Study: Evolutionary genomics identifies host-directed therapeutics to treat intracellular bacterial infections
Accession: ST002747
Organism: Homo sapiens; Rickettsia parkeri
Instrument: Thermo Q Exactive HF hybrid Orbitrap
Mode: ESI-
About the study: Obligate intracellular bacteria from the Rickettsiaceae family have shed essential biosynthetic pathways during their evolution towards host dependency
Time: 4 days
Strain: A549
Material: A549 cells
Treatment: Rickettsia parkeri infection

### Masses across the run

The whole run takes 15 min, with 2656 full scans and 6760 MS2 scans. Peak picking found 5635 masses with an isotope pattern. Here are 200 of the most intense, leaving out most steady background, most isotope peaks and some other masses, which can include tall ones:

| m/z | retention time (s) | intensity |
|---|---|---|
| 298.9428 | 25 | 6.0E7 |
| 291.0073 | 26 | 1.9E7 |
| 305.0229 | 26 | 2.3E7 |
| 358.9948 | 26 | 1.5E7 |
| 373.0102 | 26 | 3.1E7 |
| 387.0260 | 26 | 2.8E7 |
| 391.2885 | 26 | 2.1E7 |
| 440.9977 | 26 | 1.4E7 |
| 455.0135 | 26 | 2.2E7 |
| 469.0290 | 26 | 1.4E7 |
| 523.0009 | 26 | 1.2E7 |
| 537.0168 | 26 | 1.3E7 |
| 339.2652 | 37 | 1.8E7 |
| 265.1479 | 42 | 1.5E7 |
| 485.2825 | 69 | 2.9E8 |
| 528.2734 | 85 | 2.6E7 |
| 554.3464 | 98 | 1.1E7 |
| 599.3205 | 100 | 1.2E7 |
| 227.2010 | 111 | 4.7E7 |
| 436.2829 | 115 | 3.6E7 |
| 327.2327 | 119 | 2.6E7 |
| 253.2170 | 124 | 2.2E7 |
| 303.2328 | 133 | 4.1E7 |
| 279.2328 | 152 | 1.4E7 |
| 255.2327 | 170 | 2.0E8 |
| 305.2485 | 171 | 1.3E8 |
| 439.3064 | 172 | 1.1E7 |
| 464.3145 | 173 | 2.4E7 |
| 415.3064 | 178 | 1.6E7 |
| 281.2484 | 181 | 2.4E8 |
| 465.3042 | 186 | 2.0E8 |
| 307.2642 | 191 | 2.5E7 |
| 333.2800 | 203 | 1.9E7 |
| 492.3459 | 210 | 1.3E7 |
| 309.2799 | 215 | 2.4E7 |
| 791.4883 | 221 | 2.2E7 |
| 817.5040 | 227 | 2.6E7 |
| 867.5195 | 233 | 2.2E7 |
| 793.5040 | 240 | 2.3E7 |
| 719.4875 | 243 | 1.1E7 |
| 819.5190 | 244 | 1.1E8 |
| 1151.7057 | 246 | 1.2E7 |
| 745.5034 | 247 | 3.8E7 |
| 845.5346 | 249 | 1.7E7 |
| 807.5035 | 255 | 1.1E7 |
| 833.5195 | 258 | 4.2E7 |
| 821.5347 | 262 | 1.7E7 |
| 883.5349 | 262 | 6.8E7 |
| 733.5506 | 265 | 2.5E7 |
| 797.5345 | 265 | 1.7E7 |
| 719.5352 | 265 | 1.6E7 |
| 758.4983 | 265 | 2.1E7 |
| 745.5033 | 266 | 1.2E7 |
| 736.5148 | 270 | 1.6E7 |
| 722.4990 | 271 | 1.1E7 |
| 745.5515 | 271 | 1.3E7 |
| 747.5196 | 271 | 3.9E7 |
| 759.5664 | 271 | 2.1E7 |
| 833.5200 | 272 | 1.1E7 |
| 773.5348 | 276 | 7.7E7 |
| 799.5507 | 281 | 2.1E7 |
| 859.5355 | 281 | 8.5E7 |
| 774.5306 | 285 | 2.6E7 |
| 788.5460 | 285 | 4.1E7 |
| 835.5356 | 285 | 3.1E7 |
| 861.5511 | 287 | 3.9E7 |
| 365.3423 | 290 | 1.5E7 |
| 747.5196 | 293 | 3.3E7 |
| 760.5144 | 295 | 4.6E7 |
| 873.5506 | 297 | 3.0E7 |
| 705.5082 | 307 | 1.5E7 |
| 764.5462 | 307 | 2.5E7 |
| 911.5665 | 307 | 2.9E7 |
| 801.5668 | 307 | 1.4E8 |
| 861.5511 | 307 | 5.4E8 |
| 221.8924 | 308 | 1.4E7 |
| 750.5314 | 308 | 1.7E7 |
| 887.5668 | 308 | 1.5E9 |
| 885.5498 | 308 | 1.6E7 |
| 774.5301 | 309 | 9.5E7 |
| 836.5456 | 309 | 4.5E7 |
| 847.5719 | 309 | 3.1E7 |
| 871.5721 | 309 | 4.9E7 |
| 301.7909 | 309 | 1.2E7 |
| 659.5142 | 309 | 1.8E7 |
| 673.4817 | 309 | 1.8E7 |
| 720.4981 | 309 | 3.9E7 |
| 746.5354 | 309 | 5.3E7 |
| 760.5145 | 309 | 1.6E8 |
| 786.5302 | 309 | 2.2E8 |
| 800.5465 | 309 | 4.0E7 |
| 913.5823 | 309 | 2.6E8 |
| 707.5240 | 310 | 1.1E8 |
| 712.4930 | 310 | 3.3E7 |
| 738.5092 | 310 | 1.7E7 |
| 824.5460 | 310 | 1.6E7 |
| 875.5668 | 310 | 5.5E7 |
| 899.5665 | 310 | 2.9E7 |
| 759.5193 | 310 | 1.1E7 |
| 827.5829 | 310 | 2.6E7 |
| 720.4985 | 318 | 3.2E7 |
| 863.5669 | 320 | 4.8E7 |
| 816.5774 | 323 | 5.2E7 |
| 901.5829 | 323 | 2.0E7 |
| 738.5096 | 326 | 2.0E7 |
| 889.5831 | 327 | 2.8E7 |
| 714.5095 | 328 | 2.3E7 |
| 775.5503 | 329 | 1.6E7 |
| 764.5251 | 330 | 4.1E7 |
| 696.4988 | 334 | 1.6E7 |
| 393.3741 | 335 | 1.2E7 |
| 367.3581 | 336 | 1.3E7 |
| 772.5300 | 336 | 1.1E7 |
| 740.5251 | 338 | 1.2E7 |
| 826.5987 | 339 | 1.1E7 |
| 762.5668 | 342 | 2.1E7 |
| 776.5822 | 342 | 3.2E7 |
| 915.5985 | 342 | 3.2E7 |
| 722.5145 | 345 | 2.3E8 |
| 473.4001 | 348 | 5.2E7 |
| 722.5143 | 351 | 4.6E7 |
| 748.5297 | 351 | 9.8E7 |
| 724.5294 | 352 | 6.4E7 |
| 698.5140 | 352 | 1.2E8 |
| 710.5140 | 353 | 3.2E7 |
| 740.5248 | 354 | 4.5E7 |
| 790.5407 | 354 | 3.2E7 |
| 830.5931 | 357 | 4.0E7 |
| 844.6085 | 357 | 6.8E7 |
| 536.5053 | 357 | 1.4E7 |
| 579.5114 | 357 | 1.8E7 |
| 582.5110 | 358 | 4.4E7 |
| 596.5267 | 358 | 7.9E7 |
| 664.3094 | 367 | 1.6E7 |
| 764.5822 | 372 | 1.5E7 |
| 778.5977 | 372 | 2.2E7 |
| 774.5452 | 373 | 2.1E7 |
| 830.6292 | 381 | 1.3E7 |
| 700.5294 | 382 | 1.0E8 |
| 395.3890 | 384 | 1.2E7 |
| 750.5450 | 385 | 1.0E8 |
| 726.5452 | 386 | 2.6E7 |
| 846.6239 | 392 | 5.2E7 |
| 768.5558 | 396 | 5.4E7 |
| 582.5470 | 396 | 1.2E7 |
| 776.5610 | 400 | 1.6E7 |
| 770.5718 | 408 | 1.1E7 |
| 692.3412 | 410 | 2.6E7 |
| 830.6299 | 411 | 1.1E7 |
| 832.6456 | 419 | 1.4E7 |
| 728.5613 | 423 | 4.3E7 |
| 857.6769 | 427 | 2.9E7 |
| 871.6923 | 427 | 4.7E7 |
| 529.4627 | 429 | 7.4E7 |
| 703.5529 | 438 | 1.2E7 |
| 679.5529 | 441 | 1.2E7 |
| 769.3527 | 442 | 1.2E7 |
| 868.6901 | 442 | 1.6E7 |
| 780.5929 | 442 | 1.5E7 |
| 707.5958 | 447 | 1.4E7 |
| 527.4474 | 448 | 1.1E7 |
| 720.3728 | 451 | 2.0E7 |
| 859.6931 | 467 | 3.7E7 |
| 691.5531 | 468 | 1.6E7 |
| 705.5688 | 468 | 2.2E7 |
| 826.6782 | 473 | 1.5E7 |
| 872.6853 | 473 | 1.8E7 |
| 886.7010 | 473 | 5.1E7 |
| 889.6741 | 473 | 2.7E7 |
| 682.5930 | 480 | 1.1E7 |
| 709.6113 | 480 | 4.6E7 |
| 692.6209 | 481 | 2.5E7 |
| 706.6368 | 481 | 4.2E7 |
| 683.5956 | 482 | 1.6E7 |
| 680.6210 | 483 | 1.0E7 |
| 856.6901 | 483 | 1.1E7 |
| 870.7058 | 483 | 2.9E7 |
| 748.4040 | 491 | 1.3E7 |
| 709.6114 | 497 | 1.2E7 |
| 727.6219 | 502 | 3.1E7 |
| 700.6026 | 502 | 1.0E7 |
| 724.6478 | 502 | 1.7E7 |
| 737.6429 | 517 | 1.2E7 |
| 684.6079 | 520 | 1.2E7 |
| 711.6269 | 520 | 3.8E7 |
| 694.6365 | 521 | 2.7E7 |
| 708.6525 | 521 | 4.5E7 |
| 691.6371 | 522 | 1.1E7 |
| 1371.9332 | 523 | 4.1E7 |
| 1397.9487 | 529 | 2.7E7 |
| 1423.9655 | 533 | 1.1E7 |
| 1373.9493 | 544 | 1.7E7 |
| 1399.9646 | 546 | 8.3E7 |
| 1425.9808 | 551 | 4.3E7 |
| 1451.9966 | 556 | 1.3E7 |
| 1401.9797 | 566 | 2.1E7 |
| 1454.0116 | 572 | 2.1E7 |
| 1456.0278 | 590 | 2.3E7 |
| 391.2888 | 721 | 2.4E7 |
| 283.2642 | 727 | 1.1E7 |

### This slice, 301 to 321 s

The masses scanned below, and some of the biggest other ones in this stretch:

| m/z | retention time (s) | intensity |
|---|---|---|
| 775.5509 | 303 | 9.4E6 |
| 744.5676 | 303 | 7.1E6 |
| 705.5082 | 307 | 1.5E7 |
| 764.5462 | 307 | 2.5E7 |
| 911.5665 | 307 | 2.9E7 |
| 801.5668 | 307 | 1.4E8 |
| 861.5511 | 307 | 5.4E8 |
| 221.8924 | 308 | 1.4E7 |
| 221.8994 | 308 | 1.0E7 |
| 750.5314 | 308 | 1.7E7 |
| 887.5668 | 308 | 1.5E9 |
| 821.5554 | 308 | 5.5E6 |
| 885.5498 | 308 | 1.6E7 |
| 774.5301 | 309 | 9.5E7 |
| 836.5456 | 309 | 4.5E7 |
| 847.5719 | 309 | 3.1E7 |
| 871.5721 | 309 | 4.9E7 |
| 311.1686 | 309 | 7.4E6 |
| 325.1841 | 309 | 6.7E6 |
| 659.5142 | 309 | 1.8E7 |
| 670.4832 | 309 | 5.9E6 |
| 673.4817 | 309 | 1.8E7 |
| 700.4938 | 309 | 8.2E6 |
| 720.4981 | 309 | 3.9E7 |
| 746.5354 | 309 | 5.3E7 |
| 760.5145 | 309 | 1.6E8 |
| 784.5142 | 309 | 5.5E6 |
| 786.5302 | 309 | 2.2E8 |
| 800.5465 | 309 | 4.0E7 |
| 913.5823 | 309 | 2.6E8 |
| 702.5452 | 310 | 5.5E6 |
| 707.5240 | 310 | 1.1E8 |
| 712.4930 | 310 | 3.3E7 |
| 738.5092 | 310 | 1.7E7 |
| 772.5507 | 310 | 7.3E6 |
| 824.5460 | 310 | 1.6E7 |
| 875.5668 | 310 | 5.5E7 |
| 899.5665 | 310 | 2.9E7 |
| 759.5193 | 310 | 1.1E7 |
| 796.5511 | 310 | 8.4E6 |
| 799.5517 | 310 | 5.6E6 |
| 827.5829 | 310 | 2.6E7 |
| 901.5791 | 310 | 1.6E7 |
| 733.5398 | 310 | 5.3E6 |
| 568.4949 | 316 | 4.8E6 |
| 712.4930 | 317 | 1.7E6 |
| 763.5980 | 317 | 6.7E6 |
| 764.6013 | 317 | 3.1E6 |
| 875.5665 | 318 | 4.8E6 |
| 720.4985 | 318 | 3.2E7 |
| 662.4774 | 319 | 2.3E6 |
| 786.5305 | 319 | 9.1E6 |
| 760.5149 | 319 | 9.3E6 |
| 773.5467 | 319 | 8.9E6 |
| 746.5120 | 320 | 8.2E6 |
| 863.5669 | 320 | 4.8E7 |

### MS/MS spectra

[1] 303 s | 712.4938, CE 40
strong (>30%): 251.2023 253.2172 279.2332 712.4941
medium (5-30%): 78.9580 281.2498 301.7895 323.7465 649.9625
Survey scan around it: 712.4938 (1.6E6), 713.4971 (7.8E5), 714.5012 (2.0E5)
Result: C39H71NO8P-; most likely C39H72NO8P as [M-H]-. No structure assigned. Estimated probability 0.94. Class: Glycerophospholipids.
Assigned peaks:
712.4941: precursor
279.2332: C18H31O2-
253.2172: C16H29O2-
78.9580: O3P-

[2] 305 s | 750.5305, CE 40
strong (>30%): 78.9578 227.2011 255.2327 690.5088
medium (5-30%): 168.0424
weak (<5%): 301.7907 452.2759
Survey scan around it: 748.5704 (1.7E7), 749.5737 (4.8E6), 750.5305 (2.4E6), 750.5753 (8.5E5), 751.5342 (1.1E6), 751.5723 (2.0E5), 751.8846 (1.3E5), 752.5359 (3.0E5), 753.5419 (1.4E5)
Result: PC 14:0_16:0, C38H76NO8P, [M+HCOO]-; phosphatidylcholine by its class-specific fragments. The spectrum gives chain length, not branching or attachment site.
Assigned peaks:
690.5088: C37H73NO8P-
255.2327: C16H31O2-
227.2011: C14H27O2-
168.0424: C4H11NO4P-

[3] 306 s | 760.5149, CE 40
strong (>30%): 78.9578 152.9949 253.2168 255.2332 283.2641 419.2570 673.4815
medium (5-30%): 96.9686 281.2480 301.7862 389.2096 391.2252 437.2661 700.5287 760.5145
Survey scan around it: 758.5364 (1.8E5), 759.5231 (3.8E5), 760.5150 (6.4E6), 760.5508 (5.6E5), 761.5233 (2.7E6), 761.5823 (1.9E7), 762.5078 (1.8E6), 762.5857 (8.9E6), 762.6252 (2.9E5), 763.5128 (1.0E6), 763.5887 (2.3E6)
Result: [M-H]- of PS 16:1_18:0, C40H76NO10P (rule-based lipid annotation). Chain lengths come from the fragments; sn-positions and double-bond positions are open.
Assigned peaks:
760.5145: precursor
673.4815: C37H70O8P-
437.2661: C21H42O7P-
419.2570: C21H40O6P-
391.2252: C19H36O6P-
389.2096: C19H34O6P-
283.2641: C18H35O2-
281.2480: C18H33O2-
255.2332: C16H31O2-
253.2168: C16H29O2-
152.9949: C3H6O5P-
96.9686: H2O4P-

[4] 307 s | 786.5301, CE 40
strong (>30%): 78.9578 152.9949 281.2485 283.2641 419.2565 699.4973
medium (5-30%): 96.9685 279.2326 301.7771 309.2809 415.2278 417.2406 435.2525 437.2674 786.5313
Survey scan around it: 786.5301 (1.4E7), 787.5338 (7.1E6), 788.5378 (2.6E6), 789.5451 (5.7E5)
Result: Elutes with scan 2, and together they fit one molecule, C38H76NO8P, as [M+HCOO]- there and [M-H+CH3COONa]- here. Without that clue: Fragments are those of a phosphatidylserine. Mass fits PS 36:2, C42H78NO10P, as [M-H]-.
Assigned peaks:
786.5313: precursor
699.4973: C39H72O8P-
437.2674: C21H42O7P-
419.2565: C21H40O6P-
417.2406: C21H38O6P-
415.2278: C28H31O3-
283.2641: C18H35O2-
281.2485: C18H33O2-
279.2326: C18H31O2-
152.9949: C3H6O5P-
96.9685: H2O4P-

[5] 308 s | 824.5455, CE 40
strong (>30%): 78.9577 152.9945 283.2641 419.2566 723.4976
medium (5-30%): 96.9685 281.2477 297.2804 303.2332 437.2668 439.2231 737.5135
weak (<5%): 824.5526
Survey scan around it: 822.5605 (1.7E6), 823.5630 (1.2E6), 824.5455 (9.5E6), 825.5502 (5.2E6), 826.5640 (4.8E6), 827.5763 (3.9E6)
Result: Ion formula C45H79NO10P-; adduct and structure open. Estimated probability 0.97. Class: Glycerophospholipids.
Assigned peaks:
824.5526: precursor
723.4976: C41H72O8P-
437.2668: C21H42O7P-
419.2566: C21H40O6P-
303.2332: C20H31O2-
297.2804: C19H37O2-
283.2641: C18H35O2-
281.2477: C18H33O2-
96.9685: H2O4P-

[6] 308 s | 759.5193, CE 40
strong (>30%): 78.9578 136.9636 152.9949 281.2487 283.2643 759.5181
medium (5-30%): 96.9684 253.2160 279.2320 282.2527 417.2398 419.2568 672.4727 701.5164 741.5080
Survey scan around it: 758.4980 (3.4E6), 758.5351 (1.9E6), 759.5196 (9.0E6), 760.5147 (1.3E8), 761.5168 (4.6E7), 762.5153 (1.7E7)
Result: C41H76O10P-; most likely C41H77O10P as [M-H]-. No structure assigned. Estimated probability 0.94. Class: Glycerophospholipids.
Assigned peaks:
759.5181: precursor
741.5080: C41H74O9P-
419.2568: C21H40O6P-
417.2398: C21H38O6P-
283.2643: C18H35O2-
281.2487: C18H33O2-
279.2320: C18H31O2-
253.2160: C16H29O2-
152.9949: C3H6O5P-
136.9636: C2H2O5P-

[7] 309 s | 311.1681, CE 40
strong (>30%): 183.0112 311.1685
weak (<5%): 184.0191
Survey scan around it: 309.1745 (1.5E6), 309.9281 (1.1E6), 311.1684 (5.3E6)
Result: C17H27O3S-; most likely C17H28O3S as [M-H]-. No structure assigned. Estimated probability 0.99. Class: Benzene and substituted derivatives.
Structure candidates for C17H28O3S [M-H]-, most likely first:
4-undecan-3-ylbenzenesulfonic acid, CCCCCCCCC(CC)c1ccc(S(=O)(=O)O)cc1: 0.13
4-undecan-6-ylbenzenesulfonic acid, CCCCCC(CCCCC)c1ccc(S(=O)(=O)O)cc1: 0.11
C11-LAS, CCCCCCC(CCCC)c1ccc(S(=O)(=O)O)cc1: 0.07
4-undecan-2-ylbenzenesulfonic acid, CCCCCCCCCC(C)c1ccc(S(=O)(=O)O)cc1: 0.07
not listed: 0.62
Assigned peaks:
311.1685: precursor
183.0112: C8H7O3S-

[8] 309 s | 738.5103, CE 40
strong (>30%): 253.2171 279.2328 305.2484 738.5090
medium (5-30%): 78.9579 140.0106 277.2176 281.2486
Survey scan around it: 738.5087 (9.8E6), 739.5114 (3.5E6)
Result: phosphatidylethanolamine; PE 36:4; C41H74NO8P; [M-H]-.
Assigned peaks:
738.5090: precursor
305.2484: C20H33O2-
281.2486: C18H33O2-
279.2328: C18H31O2-
277.2176: C18H29O2-
253.2171: C16H29O2-
140.0106: C2H7NO4P-

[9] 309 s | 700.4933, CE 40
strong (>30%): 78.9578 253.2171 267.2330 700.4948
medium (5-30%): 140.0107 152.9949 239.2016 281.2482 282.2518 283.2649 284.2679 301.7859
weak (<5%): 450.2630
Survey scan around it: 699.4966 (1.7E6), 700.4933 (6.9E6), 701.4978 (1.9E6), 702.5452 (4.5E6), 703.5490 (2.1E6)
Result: [M-H]- of PE 16:1_17:1, C38H72NO8P (rule-based lipid annotation).
Assigned peaks:
700.4948: precursor
450.2630: C21H41NO7P-
281.2482: C18H33O2-
267.2330: C17H31O2-
253.2171: C16H29O2-
239.2016: C15H27O2-
152.9949: C3H6O5P-
140.0107: C2H7NO4P-

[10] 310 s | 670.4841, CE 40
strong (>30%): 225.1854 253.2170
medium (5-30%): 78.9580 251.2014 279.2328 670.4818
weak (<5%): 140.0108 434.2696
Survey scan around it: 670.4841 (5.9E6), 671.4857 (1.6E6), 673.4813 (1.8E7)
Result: C37H69NO7P-; most likely C37H70NO7P as [M-H]-. No structure assigned. Estimated probability 0.97. Class: Glycerophospholipids.
Assigned peaks:
670.4818: precursor
279.2328: C18H31O2-
253.2170: C16H29O2-
251.2014: C16H27O2-
225.1854: C14H25O2-
140.0108: C2H7NO4P-
78.9580: O3P-

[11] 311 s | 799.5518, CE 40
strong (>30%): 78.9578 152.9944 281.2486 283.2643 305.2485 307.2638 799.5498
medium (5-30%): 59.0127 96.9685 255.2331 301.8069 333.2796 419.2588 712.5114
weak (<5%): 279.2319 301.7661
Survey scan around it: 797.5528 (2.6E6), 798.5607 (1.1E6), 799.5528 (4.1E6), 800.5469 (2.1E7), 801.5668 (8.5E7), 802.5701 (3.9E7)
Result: Lipid: PG 38:3 (C44H81O10P, [M-H]-).
Assigned peaks:
799.5498: precursor
419.2588: C28H35O3-
333.2796: C22H37O2-
307.2638: C20H35O2-
305.2485: C20H33O2-
283.2643: C18H35O2-
281.2486: C18H33O2-
279.2319: C18H31O2-
255.2331: C16H31O2-
96.9685: H2O4P-

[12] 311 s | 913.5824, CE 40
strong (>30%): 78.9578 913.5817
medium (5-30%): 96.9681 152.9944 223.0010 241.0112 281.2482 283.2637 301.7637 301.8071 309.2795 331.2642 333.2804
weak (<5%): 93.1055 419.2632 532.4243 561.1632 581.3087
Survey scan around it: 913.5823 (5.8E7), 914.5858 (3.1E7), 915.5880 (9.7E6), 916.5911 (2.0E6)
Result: [M-H]- of PI 40:4, C49H87O13P (rule-based lipid annotation). Sum composition; the individual chains are not resolved.
Assigned peaks:
913.5817: precursor
581.3087: C27H50O11P-
419.2632: C21H39O8-
333.2804: C22H37O2-
331.2642: C22H35O2-
309.2795: C20H37O2-
283.2637: C18H35O2-
281.2482: C18H33O2-
241.0112: C6H10O8P-
223.0010: C6H8O7P-

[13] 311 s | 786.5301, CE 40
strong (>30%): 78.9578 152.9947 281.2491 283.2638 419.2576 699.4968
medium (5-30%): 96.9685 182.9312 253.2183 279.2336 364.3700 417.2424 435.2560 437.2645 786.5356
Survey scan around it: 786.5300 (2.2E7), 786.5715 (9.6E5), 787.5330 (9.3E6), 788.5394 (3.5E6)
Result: Comes out with scan 2, and the two masses fit one molecule, C38H76NO8P, as [M+HCOO]- there and [M-H+CH3COONa]- here. Without that clue: phosphatidylserine; PS 36:2; C42H78NO10P; [M-H]-. Sum composition; the individual chains are not resolved.
Assigned peaks:
786.5356: precursor
699.4968: C39H72O8P-
419.2576: C28H35O3-
417.2424: C28H33O3-
283.2638: C18H35O2-
281.2491: C18H33O2-
152.9947: C3H6O5P-
96.9685: H2O4P-

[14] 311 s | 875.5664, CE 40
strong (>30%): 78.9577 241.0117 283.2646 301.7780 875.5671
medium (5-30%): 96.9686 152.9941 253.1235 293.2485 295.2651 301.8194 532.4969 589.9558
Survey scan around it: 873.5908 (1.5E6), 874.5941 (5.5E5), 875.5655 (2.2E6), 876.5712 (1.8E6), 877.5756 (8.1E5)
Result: [M-H]- of PI 18:0_19:2, C46H85O13P (rule-based lipid annotation).
Assigned peaks:
875.5671: precursor
293.2485: C19H33O2-
283.2646: C18H35O2-
253.1235: C17H17O2-
241.0117: C6H10O8P-
96.9686: H2O4P-

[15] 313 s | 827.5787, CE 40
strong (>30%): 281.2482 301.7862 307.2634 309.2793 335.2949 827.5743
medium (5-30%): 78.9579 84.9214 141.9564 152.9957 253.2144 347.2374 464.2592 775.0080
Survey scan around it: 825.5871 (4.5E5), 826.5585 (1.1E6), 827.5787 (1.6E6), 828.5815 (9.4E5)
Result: PG 40:3, C46H85O10P, [M-H]-; phosphatidylglycerol (or its isomer BMP) by its class-specific fragments. Only the total of carbons and double bonds is known.
Assigned peaks:
827.5743: precursor
347.2374: C25H31O-
335.2949: C22H39O2-
309.2793: C20H37O2-
307.2634: C20H35O2-
281.2482: C18H33O2-
152.9957: C3H6O5P-

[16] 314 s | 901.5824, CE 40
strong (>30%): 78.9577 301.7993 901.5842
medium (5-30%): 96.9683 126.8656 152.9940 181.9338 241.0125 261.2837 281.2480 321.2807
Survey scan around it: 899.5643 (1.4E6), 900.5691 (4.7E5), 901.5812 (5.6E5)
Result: The fragments point to phosphatidylinositol: PI 18:1_21:2, C48H87O13P, [M-H]-.
Assigned peaks:
901.5842: precursor
281.2480: C18H33O2-

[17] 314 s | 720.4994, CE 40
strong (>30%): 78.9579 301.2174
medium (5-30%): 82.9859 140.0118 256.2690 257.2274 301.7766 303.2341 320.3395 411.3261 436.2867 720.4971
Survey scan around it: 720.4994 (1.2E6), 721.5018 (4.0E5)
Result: C41H71NO7P-; most likely C41H72NO7P as [M-H]-. No structure assigned. Estimated probability 0.97. Class: Glycerophospholipids.
Assigned peaks:
720.4971: precursor
411.3261: C28H43O2-
301.2174: C20H29O2-
257.2274: C19H29-
140.0118: C2H7NO4P-
78.9579: O3P-

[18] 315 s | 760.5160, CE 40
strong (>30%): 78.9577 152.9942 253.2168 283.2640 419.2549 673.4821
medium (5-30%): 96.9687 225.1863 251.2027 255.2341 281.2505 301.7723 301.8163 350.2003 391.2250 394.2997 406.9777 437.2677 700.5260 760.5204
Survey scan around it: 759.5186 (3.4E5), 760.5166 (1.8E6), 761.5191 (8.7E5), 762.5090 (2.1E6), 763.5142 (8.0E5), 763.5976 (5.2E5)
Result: Comes out with scan 9, and together they fit one molecule, C38H72NO8P, as [M-H]- there and [M+CH3COO]- here. Without that clue: [M-H]- of PS 16:1_18:0, C40H76NO10P (rule-based lipid annotation).
Assigned peaks:
760.5204: precursor
673.4821: C37H70O8P-
437.2677: C21H42O7P-
419.2549: C21H40O6P-
391.2250: C19H36O6P-
283.2640: C18H35O2-
253.2168: C16H29O2-
225.1863: C14H25O2-
96.9687: H2O4P-

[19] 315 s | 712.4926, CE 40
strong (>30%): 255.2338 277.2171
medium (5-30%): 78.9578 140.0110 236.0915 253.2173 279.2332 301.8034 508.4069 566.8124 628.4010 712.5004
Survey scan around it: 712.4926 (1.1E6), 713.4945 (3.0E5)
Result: Level 3: PE 16:0_18:3 | C39H72NO8P | [M-H]-. Double-bond positions are not determined.
Assigned peaks:
279.2332: C18H31O2-
277.2171: C18H29O2-
253.2173: C16H29O2-
236.0915: C12H14NO4-
140.0110: C2H7NO4P-

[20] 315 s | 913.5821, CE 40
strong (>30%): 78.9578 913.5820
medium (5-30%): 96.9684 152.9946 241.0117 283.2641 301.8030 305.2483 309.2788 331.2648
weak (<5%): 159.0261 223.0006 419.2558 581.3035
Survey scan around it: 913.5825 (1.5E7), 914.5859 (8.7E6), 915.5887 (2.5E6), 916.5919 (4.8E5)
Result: Level 3: PI 40:4 | C49H87O13P | [M-H]-. Sum composition; the individual chains are not resolved.
Assigned peaks:
913.5820: precursor
419.2558: C21H40O6P-
309.2788: C20H37O2-
305.2483: C20H33O2-
283.2641: C18H35O2-
241.0117: C6H10O8P-
223.0006: C6H8O7P-

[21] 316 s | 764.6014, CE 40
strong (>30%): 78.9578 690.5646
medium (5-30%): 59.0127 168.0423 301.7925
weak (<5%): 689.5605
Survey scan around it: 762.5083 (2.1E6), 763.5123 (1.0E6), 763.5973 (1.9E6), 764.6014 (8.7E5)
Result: Ion formula C41H84N2O8P-; adduct and structure open. What was isolated is the M+1 isotope of that ion.

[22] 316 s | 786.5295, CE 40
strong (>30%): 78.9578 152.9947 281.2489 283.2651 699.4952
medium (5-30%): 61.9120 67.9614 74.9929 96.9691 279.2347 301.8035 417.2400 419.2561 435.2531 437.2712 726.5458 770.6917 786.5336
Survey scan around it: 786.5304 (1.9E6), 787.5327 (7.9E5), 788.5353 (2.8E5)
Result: Level 3: PS 18:1_18:1 | C42H78NO10P | [M-H]-. Chain lengths come from the fragments; sn-positions and double-bond positions are open.
Assigned peaks:
786.5336: precursor
699.4952: C39H72O8P-
419.2561: C21H40O6P-
417.2400: C21H38O6P-
281.2489: C18H33O2-
152.9947: C3H6O5P-
96.9691: H2O4P-

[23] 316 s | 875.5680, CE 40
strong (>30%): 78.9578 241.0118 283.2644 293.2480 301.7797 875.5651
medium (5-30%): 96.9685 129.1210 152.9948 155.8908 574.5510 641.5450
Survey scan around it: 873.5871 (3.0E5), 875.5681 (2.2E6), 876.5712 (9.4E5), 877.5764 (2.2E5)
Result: The fragments point to phosphatidylinositol: PI 18:0_19:2, C46H85O13P, [M-H]-. Double-bond positions are not determined.
Assigned peaks:
875.5651: precursor
293.2480: C19H33O2-
283.2644: C18H35O2-
241.0118: C6H10O8P-
152.9948: C3H6O5P-
96.9685: H2O4P-

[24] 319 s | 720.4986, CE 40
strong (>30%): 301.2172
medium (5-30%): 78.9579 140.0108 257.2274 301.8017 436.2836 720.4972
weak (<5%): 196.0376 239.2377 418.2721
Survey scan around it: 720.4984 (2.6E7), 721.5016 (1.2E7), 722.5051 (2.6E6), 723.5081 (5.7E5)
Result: Level 3: C41H72NO7P | [M-H]- | PE O-36:6 or isomer. (ether phosphatidylethanolamine).
Assigned peaks:
720.4972: precursor
436.2836: C21H43NO6P-
418.2721: C21H41NO5P-
301.2172: C20H29O2-
257.2274: C19H29-

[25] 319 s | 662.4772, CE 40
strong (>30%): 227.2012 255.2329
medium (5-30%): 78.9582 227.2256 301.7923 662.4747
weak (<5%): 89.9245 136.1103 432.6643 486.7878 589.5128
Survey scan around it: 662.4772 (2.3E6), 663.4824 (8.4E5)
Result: C35H69NO8P-; most likely C35H70NO8P as [M-H]-. No structure assigned. Estimated probability 0.97. Class: Glycerophospholipids.
Assigned peaks:
662.4747: precursor
255.2329: C16H31O2-
227.2012: C14H27O2-
78.9582: O3P-

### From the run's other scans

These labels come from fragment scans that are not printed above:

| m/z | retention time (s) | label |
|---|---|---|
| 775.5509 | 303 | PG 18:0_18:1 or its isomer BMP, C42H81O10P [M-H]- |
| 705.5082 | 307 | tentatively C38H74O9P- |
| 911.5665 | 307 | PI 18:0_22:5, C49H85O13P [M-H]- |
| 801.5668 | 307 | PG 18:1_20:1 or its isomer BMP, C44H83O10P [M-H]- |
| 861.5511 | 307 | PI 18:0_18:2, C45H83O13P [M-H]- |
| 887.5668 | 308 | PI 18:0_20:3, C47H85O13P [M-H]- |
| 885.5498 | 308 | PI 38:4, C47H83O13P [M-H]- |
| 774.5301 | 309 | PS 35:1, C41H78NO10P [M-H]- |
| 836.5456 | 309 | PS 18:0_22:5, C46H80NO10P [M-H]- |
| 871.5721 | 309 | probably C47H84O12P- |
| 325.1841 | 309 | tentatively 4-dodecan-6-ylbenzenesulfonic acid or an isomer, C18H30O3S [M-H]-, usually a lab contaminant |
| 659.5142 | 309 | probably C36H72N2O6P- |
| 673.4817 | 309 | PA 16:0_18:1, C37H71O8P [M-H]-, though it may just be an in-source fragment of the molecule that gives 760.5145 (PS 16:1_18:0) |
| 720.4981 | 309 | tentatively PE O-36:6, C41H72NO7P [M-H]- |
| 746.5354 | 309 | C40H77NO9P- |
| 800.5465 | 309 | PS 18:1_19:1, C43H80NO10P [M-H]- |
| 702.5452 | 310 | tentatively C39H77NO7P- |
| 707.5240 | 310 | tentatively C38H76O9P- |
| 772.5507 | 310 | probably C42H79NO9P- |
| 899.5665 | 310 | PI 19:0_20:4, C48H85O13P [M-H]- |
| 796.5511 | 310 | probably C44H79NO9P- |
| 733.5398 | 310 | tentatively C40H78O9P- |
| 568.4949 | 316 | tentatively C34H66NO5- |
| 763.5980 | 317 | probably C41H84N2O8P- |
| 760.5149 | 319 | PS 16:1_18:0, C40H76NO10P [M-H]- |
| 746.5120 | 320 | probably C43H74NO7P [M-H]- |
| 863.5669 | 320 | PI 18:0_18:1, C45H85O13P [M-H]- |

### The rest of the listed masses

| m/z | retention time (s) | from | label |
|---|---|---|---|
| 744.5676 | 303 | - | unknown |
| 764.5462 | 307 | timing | probably [M+CH3COO]- of the molecule that gives 750.5314 (PC 14:0_16:0) |
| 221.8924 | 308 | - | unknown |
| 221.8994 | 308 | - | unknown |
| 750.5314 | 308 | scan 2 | PC 14:0_16:0, C38H76NO8P [M+HCOO]- |
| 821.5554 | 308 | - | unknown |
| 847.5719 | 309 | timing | probably [M+HCOO]- of the molecule that gives 801.5668 (PG 18:1_20:1 or its isomer BMP) |
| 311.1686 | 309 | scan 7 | probably C17H28O3S [M-H]- |
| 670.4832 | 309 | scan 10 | probably C37H70NO7P [M-H]- |
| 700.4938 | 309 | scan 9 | PE 16:1_17:1, C38H72NO8P [M-H]- |
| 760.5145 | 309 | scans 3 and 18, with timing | PS 16:1_18:0, C40H76NO10P [M-H]-, though it may just be [M+CH3COO]- of the molecule that gives 700.4938 (PE 16:1_17:1) |
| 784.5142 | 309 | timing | probably [M+HCOO]- of the molecule that gives 738.5092 (PE 36:4) |
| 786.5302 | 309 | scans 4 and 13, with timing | PS 36:2, C42H78NO10P [M-H]-, though it may just be [M-H+CH3COONa]- of the molecule that gives 750.5314 (PC 14:0_16:0) |
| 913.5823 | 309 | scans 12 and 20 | PI 40:4, C49H87O13P [M-H]- |
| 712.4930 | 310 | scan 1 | probably C39H72NO8P [M-H]- |
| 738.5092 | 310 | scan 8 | PE 36:4, C41H74NO8P [M-H]- |
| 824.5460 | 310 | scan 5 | C45H79NO10P- |
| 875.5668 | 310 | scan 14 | PI 18:0_19:2, C46H85O13P [M-H]- |
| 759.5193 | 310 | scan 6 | probably C41H77O10P [M-H]- |
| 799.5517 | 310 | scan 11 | PG 38:3 or its isomer BMP, C44H81O10P [M-H]- |
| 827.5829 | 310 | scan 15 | PG 40:3 or its isomer BMP, C46H85O10P [M-H]- |
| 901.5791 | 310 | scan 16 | PI 18:1_21:2, C48H87O13P [M-H]- |
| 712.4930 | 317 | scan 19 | PE 16:0_18:3, C39H72NO8P [M-H]- |
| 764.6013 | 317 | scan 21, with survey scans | probably an isotope peak of 763.5980 |
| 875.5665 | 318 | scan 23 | PI 18:0_19:2, C46H85O13P [M-H]- |
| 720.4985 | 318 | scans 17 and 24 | tentatively PE O-36:6 or an isomer, C41H72NO7P [M-H]- |
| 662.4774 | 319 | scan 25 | probably C35H70NO8P [M-H]- |
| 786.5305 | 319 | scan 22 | PS 18:1_18:1, C42H78NO10P [M-H]- |
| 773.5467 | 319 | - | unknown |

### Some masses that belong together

- At 307 s, 2 masses probably come from one molecule, PG 18:1_20:1 or its isomer BMP (C44H83O10P): 801.5668 [M-H]- and 847.5719 [M+HCOO]-.
- At 308 s, 2 masses probably come from one molecule, PC 14:0_16:0 (C38H76NO8P): 750.5314 [M+HCOO]- and 764.5462 [M+CH3COO]-.
- At 310 s, 2 masses probably come from one molecule, PE 36:4 (C41H74NO8P): 738.5092 [M-H]- and 784.5142 [M+HCOO]-.